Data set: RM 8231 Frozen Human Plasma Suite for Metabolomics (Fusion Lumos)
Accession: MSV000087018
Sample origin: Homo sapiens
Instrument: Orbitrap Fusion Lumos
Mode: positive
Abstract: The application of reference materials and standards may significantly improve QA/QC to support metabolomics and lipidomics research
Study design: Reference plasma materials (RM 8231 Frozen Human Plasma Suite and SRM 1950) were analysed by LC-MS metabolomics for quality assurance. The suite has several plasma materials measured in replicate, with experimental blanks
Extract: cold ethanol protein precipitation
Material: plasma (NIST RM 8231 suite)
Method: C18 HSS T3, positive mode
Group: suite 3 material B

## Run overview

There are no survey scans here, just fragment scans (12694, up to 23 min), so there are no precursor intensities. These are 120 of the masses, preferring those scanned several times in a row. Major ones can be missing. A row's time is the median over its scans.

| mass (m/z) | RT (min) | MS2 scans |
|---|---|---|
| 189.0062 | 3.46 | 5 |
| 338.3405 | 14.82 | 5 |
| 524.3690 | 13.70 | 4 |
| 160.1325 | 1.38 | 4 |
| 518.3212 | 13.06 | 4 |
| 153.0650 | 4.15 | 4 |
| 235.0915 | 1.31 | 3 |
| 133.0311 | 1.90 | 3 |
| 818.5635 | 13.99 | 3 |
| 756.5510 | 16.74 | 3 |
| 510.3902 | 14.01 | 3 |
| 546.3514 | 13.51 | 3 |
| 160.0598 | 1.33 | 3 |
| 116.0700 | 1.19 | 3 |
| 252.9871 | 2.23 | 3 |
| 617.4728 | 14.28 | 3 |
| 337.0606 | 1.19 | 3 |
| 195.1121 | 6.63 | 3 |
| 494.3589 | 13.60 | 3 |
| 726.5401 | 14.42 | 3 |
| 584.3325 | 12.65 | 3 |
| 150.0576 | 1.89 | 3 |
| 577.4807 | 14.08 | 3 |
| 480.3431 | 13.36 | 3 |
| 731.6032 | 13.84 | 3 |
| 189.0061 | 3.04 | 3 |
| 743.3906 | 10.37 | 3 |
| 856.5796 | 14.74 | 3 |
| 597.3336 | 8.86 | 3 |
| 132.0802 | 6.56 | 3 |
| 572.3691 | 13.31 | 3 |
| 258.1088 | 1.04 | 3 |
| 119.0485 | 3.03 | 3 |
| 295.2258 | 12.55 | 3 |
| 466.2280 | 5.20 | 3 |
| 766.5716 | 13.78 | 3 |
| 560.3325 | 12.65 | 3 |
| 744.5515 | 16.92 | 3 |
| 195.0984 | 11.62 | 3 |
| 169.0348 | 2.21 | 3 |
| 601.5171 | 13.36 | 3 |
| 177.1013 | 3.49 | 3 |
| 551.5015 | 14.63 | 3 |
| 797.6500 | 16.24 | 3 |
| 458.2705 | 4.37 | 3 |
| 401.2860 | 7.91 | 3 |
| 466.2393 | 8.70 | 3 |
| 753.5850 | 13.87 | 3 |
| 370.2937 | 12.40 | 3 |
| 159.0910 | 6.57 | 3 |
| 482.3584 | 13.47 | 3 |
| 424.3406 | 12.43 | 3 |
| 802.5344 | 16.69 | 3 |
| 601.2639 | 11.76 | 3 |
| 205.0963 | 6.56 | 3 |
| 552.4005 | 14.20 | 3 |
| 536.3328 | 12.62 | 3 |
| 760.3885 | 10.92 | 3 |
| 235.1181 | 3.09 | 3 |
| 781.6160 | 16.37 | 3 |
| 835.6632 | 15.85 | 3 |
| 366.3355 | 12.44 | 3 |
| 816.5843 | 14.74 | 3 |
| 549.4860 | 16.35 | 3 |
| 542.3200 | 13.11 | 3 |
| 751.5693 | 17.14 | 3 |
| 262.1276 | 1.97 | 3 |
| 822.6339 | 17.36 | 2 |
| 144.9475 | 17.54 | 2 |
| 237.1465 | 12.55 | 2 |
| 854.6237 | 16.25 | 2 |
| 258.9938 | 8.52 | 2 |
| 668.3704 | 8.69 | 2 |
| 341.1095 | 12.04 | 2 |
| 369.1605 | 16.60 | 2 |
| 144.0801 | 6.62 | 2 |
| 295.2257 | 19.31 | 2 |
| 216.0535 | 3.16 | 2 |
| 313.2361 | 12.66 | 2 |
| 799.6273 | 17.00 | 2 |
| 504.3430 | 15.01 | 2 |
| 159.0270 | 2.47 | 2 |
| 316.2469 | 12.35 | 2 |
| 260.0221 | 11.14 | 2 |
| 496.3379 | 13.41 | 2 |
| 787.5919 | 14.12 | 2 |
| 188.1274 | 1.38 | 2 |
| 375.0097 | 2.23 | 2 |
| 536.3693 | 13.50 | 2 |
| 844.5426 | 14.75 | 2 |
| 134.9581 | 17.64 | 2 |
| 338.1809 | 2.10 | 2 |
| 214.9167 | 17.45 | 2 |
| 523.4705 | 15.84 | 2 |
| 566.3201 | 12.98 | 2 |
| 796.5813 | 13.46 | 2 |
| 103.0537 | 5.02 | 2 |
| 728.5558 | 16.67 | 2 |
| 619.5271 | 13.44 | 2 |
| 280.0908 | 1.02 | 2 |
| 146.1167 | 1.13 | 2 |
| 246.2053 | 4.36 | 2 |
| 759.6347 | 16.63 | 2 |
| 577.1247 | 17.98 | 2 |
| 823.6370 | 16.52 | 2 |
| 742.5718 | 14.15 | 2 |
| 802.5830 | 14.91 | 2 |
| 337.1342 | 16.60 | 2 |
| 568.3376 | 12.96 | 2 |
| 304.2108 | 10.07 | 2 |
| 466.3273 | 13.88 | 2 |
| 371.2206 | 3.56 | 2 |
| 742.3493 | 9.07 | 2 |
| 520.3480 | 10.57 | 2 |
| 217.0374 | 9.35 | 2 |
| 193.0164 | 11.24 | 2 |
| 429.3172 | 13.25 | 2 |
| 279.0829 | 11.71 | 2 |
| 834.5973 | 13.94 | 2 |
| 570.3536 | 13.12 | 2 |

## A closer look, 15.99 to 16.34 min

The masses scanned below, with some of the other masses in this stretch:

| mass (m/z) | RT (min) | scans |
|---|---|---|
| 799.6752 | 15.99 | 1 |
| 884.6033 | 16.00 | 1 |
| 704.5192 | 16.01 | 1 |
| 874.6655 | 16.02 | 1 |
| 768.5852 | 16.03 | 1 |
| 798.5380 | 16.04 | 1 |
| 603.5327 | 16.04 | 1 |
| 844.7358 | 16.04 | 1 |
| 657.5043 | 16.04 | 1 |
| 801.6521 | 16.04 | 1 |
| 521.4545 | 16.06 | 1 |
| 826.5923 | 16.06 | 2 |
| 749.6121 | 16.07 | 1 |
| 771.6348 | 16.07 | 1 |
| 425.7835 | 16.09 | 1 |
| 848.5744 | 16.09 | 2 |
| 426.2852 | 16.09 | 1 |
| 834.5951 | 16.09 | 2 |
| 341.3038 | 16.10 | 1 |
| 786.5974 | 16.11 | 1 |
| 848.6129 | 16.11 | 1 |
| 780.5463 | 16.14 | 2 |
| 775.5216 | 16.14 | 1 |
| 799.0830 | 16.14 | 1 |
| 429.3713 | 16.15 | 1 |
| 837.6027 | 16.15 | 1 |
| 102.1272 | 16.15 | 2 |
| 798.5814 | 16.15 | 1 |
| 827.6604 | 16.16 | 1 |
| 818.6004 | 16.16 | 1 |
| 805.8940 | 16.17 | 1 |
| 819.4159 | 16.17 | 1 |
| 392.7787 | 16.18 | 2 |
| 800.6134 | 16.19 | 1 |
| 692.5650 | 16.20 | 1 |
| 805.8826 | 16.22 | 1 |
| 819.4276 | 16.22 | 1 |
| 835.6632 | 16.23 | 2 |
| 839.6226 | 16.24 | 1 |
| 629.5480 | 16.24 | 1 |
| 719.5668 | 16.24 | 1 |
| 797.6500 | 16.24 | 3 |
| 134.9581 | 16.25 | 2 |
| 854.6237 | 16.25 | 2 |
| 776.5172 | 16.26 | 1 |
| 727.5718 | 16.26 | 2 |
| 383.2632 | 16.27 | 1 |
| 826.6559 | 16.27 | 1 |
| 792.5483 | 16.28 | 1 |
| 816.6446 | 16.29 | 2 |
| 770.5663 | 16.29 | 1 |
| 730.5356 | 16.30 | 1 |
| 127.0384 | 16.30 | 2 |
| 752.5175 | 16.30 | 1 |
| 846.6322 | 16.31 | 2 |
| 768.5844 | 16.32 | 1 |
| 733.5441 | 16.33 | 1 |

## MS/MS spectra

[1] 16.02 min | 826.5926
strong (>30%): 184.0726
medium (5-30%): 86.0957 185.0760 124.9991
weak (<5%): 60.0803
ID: Likely formula C46H84NO9P ([M+H]+, ion C46H85NO9P+). Likely class: Glycerophospholipids.
Fragment ions:
  m/z 184.0726 C5H15NO4P+
  m/z 124.9991 C2H6O4P+
  m/z 86.0957 C5H12N+

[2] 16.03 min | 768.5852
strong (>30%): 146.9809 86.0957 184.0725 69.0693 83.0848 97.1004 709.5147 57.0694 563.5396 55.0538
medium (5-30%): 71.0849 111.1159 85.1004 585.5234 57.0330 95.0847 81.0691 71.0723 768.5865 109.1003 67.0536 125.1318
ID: Tentative composition C44H83NO7P+. This scan alone may not settle the call.
Fragment ions:
  m/z 768.5865 C44H83NO7P+ precursor
  m/z 585.5234 C42H67N+•
  m/z 563.5396 C40H69N+•
  m/z 184.0725 C5H15NO4P+
  m/z 125.1318 C9H17+
  m/z 111.1159 C8H15+
  m/z 109.1003 C8H13+
  m/z 97.1004 C7H13+
  m/z 95.0847 C7H11+
  m/z 86.0957 C5H12N+
  m/z 85.1004 C6H13+
  m/z 83.0848 C6H11+
  m/z 81.0691 C6H9+
  m/z 71.0849 C5H11+
  m/z 69.0693 C5H9+
  m/z 67.0536 C5H7+
  m/z 57.0694 C4H9+
  m/z 57.0330 C3H5O+
  m/z 55.0538 C4H7+

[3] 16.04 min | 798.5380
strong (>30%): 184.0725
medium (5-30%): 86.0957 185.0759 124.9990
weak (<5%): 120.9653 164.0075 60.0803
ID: Tentative composition C45H78NNaO7P+. This scan alone may not settle the call.
Fragment ions:
  m/z 86.0957 C5H12N+

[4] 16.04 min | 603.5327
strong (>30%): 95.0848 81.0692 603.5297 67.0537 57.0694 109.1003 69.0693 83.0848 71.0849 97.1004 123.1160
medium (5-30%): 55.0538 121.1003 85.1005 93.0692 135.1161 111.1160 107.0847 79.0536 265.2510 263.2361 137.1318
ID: Likely formula C39H72O5 ([M+H-H2O]+, ion C39H71O4+). Likely class: Glycerolipids.
Fragment ions:
  m/z 265.2510 C18H33O+
  m/z 137.1318 C10H17+
  m/z 135.1161 C10H15+
  m/z 123.1160 C9H15+
  m/z 121.1003 C9H13+
  m/z 111.1160 C8H15+
  m/z 109.1003 C8H13+
  m/z 107.0847 C8H11+
  m/z 97.1004 C7H13+
  m/z 95.0848 C7H11+
  m/z 93.0692 C7H9+
  m/z 85.1005 C6H13+
  m/z 83.0848 C6H11+
  m/z 81.0692 C6H9+
  m/z 79.0536 C6H7+
  m/z 71.0849 C5H11+
  m/z 69.0693 C5H9+
  m/z 67.0537 C5H7+
  m/z 57.0694 C4H9+
  m/z 55.0538 C4H7+

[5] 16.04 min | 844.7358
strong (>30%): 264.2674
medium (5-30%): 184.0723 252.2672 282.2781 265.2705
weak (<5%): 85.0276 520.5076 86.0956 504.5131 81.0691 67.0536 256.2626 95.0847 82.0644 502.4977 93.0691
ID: Tentative composition C53H98NO6+. This scan alone may not settle the call.
Fragment ions:
  m/z 282.2781 C18H36NO+
  m/z 264.2674 C18H34N+
  m/z 252.2672 C17H34N+
  m/z 85.0276 C4H5O2+

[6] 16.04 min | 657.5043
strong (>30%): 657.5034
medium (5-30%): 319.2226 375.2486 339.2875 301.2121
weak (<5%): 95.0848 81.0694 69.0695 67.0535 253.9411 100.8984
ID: Tentative composition C39H70NaO6+.
Fragment ions:
  m/z 657.5034 C39H70NaO6+ precursor
  m/z 375.2486 C21H36NaO4+
  m/z 339.2875 C21H39O3+
  m/z 319.2226 C18H32NaO3+
  m/z 301.2121 C18H30NaO2+
  m/z 95.0848 C7H11+
  m/z 81.0694 C6H9+
  m/z 69.0695 C5H9+
  m/z 67.0535 C5H7+

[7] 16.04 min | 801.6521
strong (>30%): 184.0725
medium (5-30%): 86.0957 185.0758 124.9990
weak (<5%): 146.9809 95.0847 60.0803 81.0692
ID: Tentatively the lipid PC O-38:2 (C46H90NO7P, [M+H]+). What was isolated is the M+1 isotope of that ion.

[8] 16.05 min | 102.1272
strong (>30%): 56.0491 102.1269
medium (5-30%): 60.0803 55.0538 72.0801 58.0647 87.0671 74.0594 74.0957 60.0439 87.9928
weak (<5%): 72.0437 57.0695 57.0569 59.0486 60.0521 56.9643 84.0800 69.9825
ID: Likely formula C6H15N ([M+H]+, ion C6H16N+).

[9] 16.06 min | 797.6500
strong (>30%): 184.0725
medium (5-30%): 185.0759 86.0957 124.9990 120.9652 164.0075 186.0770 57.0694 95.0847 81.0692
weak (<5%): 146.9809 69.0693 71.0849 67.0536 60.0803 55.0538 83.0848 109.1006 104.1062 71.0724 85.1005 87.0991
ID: [M+H]+ of SM 41:3;O2, C46H89N2O6P. This scan alone may not settle the call.
Fragment ions:
  m/z 184.0725 C5H15NO4P+
  m/z 124.9990 C2H6O4P+
  m/z 95.0847 C7H11+
  m/z 86.0957 C5H12N+
  m/z 81.0692 C6H9+
  m/z 71.0849 C5H11+
  m/z 69.0693 C5H9+
  m/z 57.0694 C4H9+

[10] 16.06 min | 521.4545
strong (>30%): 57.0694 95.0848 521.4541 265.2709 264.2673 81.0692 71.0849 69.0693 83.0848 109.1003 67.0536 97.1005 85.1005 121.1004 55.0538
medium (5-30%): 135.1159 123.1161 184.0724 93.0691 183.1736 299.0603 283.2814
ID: Likely formula C33H62O5 ([M+H-H2O]+, ion C33H61O4+). Likely class: Glycerolipids. This scan alone may not settle the call.
Fragment ions:
  m/z 521.4541 C33H61O4+ precursor
  m/z 183.1736 C12H23O+
  m/z 135.1159 C10H15+
  m/z 123.1161 C9H15+
  m/z 121.1004 C9H13+
  m/z 109.1003 C8H13+
  m/z 97.1005 C7H13+
  m/z 95.0848 C7H11+
  m/z 93.0691 C7H9+
  m/z 85.1005 C6H13+
  m/z 83.0848 C6H11+
  m/z 81.0692 C6H9+
  m/z 71.0849 C5H11+
  m/z 69.0693 C5H9+
  m/z 67.0536 C5H7+
  m/z 57.0694 C4H9+
  m/z 55.0538 C4H7+

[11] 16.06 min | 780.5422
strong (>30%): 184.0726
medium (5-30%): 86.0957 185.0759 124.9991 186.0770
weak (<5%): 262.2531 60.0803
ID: Probably PC 36:6, C44H76NO8P, as [M+H]+. What was isolated is the M+2 isotope of that ion.

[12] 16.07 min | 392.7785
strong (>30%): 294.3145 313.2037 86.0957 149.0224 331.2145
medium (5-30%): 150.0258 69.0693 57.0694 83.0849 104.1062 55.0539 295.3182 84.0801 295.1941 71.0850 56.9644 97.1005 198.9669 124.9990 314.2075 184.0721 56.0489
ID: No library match. No formula scored well. Low-mass fragments fit 104.1062 C5H14NO+, 97.1005 C7H13+, 86.0957 C5H12N+, 84.0801 C5H10N+, 83.0849 C6H11+, 71.0850 C5H11+, 69.0693 C5H9+, 57.0694 C4H9+, 56.0489 C3H6N+, 55.0539 C4H7+. Commonly read as 104.1062 (choline), 84.0801 (lysine or pipecolate immonium), though other structures fit.

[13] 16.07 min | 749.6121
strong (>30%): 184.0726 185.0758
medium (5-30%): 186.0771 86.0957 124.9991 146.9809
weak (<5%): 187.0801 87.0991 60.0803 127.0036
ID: Tentatively the lipid PC O-33:1 (C41H82NO7P, [M+NH4]+). This scan alone may not settle the call.
Fragment ions:
  m/z 184.0726 C5H15NO4P+
  m/z 124.9991 C2H6O4P+
  m/z 86.0957 C5H12N+

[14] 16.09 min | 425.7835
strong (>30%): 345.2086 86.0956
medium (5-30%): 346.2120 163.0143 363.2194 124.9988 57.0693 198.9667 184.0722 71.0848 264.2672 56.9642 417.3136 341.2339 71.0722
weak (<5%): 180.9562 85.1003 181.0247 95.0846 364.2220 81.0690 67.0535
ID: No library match. No formula scored well. Low-mass fragments fit 86.0956 C5H12N+, 71.0848 C5H11+, 57.0693 C4H9+.

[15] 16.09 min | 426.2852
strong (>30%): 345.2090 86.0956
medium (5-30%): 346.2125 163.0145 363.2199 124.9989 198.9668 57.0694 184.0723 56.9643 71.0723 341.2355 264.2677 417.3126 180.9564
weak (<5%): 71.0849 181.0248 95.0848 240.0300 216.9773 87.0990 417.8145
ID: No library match. No formula scored well. Low-mass fragments fit 86.0956 C5H12N+, 57.0694 C4H9+.

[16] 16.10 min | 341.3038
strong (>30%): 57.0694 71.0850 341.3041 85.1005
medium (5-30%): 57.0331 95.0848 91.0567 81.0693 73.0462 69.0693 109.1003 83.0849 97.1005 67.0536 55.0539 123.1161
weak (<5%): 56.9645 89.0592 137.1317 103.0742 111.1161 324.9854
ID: Probably MG 18:0, C21H42O4, as [M+H-H2O]+.
Fragment ions:
  m/z 341.3041 C21H41O3+ precursor
  m/z 123.1161 C9H15+
  m/z 109.1003 C8H13+
  m/z 97.1005 C7H13+
  m/z 95.0848 C7H11+
  m/z 85.1005 C6H13+
  m/z 83.0849 C6H11+
  m/z 81.0693 C6H9+
  m/z 71.0850 C5H11+
  m/z 69.0693 C5H9+
  m/z 67.0536 C5H7+
  m/z 57.0694 C4H9+
  m/z 57.0331 C3H5O+
  m/z 55.0539 C4H7+

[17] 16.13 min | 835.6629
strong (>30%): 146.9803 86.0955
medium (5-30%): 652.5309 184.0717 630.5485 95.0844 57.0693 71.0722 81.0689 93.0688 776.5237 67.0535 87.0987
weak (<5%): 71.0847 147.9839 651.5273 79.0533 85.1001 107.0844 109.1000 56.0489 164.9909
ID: Tentative composition C47H93N2NaO6P+.
Fragment ions:
  m/z 146.9803 C2H5NaO4P+
  m/z 95.0844 C7H11+
  m/z 93.0688 C7H9+
  m/z 86.0955 C5H12N+
  m/z 81.0689 C6H9+
  m/z 71.0847 C5H11+
  m/z 67.0535 C5H7+
  m/z 57.0693 C4H9+

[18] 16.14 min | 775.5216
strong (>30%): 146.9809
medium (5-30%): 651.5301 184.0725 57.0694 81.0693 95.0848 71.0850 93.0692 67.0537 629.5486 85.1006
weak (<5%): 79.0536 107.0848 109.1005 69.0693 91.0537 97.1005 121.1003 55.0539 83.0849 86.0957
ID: Tentative composition C43H77NaO8P+. Another ion of the same compound would help confirm this.
Fragment ions:
  m/z 146.9809 C2H5NaO4P+
  m/z 109.1005 C8H13+
  m/z 107.0848 C8H11+
  m/z 95.0848 C7H11+
  m/z 93.0692 C7H9+
  m/z 85.1006 C6H13+
  m/z 81.0693 C6H9+
  m/z 79.0536 C6H7+
  m/z 71.0850 C5H11+
  m/z 67.0537 C5H7+
  m/z 57.0694 C4H9+

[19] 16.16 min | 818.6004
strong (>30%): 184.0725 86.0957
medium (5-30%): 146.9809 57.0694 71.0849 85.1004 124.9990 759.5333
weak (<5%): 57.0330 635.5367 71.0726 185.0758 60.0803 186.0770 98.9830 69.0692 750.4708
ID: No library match. No formula scored well. Low-mass fragments fit 86.0957 C5H12N+, 85.1004 C6H13+, 71.0849 C5H11+, 57.0694 C4H9+.

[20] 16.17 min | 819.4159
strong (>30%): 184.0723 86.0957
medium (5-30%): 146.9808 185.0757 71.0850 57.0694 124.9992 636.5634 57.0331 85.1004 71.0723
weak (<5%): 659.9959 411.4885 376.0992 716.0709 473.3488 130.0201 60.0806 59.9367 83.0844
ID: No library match. No formula scored well. Low-mass fragments fit 86.0957 C5H12N+, 85.1004 C6H13+, 71.0850 C5H11+, 57.0694 C4H9+, 57.0331 C3H5O+.

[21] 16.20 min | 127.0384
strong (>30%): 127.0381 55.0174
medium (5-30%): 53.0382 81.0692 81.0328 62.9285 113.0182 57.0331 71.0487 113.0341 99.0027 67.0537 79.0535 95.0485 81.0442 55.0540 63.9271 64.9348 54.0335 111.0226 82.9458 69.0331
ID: Ion formula C6H7O3+; adduct and structure open.

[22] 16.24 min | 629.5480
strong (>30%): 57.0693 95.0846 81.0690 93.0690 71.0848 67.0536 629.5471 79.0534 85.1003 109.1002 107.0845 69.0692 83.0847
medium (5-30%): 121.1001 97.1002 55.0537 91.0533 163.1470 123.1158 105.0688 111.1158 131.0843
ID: Tentative composition C41H73O4+.
Fragment ions:
  m/z 629.5471 C41H73O4+ precursor
  m/z 163.1470 C12H19+
  m/z 131.0843 C10H11+
  m/z 123.1158 C9H15+
  m/z 121.1001 C9H13+
  m/z 111.1158 C8H15+
  m/z 109.1002 C8H13+
  m/z 107.0845 C8H11+
  m/z 105.0688 C8H9+
  m/z 97.1002 C7H13+
  m/z 95.0846 C7H11+
  m/z 93.0690 C7H9+
  m/z 91.0533 C7H7+
  m/z 85.1003 C6H13+
  m/z 83.0847 C6H11+
  m/z 81.0690 C6H9+
  m/z 79.0534 C6H7+
  m/z 71.0848 C5H11+
  m/z 69.0692 C5H9+
  m/z 67.0536 C5H7+
  m/z 57.0693 C4H9+
  m/z 55.0537 C4H7+

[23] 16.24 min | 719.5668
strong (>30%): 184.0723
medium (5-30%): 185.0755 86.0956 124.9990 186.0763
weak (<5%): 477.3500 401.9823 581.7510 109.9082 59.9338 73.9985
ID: Likely formula C39H79N2O7P ([M+H]+, ion C39H80N2O7P+).
Fragment ions:
  m/z 184.0723 C5H15NO4P+
  m/z 124.9990 C2H6O4P+
  m/z 86.0956 C5H12N+

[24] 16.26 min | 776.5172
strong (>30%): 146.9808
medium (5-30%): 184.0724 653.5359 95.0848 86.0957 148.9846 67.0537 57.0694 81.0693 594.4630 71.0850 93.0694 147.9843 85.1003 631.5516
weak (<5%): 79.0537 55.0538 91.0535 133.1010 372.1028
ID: Likely formula C42H76NO8P ([M+Na]+, ion C42H76NNaO8P+). Likely class: Glycerophospholipids. This scan alone may not settle the call.
Fragment ions:
  m/z 146.9808 C2H5NaO4P+
  m/z 133.1010 C10H13+
  m/z 95.0848 C7H11+
  m/z 93.0694 C7H9+
  m/z 91.0535 C7H7+
  m/z 86.0957 C5H12N+
  m/z 85.1003 C6H13+
  m/z 81.0693 C6H9+
  m/z 79.0537 C6H7+
  m/z 71.0850 C5H11+
  m/z 67.0537 C5H7+
  m/z 57.0694 C4H9+
  m/z 55.0538 C4H7+

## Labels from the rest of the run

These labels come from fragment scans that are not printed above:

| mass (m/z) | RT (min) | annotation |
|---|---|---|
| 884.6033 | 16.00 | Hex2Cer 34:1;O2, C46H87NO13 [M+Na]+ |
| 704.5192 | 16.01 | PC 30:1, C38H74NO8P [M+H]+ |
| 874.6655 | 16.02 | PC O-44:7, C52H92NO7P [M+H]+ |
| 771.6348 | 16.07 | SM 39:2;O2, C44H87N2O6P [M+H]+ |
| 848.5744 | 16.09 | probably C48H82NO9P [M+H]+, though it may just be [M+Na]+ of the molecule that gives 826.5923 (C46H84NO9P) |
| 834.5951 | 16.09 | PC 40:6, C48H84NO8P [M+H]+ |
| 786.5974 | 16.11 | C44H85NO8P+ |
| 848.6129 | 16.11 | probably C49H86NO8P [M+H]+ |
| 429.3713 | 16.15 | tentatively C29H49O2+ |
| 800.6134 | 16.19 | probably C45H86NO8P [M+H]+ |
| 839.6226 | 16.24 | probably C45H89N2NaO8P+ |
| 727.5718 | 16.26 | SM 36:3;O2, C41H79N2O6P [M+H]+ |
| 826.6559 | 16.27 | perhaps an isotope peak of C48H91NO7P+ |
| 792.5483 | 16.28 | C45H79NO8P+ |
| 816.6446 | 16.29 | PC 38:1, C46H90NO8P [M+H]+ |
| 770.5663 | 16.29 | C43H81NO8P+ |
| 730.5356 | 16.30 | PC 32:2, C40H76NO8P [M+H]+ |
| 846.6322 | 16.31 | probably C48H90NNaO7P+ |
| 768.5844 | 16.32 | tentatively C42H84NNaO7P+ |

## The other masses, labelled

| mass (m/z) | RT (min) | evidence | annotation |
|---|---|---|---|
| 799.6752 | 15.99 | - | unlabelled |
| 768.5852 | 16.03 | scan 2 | tentatively C44H83NO7P+ |
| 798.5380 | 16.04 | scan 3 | tentatively C45H78NNaO7P+ |
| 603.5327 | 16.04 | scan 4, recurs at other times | probably C39H72O5 [M+H-H2O]+ (perhaps background, or a peak's tail) |
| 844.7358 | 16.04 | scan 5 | tentatively C53H98NO6+ |
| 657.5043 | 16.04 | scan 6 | tentatively C39H70NaO6+ |
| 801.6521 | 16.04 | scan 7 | perhaps an isotope peak of C46H91NO7P+ |
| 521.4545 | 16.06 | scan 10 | probably C33H62O5 [M+H-H2O]+ |
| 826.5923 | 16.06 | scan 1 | probably C46H84NO9P [M+H]+ |
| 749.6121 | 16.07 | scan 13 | tentatively PC O-33:1, C41H82NO7P [M+NH4]+ |
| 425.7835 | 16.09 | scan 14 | unlabelled |
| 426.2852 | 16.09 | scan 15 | unlabelled |
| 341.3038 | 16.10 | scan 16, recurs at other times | likely MG 18:0, C21H42O4 [M+H-H2O]+ (perhaps background, or a peak's tail) |
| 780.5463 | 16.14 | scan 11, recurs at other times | perhaps an isotope peak of C44H77NO8P+ (perhaps background, or a peak's tail) |
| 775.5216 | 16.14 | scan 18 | tentatively C43H77NaO8P+ |
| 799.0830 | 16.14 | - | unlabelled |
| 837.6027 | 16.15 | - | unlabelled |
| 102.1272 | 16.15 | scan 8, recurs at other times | probably C6H15N [M+H]+ (perhaps background, or a peak's tail) |
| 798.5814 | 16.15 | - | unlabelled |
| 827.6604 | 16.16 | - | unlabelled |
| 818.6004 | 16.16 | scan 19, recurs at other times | unlabelled (perhaps background, or a peak's tail) |
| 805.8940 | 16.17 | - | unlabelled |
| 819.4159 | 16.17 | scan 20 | unlabelled |
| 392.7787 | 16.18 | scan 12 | unlabelled |
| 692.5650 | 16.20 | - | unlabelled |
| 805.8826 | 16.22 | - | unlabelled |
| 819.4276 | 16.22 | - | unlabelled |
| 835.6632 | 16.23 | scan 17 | tentatively C47H93N2NaO6P+ |
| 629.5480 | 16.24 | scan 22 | tentatively C41H73O4+ |
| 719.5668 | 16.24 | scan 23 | probably C39H79N2O7P [M+H]+ |
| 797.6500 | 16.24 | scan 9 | likely SM 41:3;O2, C46H89N2O6P [M+H]+ |
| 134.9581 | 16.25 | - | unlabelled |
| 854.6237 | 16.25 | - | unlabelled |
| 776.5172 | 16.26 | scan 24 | probably C42H76NO8P [M+Na]+ |
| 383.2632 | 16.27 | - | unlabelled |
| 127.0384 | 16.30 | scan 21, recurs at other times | probably C6H7O3+ (perhaps background, or a peak's tail) |
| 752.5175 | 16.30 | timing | probably [M+Na]+ of the molecule that gives 730.5356 (PC 32:2) |
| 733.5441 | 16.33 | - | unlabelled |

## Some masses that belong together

- At 16.30 min, 2 masses probably come from one molecule, PC 32:2 (C40H76NO8P): 730.5356 [M+H]+ and 752.5175 [M+Na]+.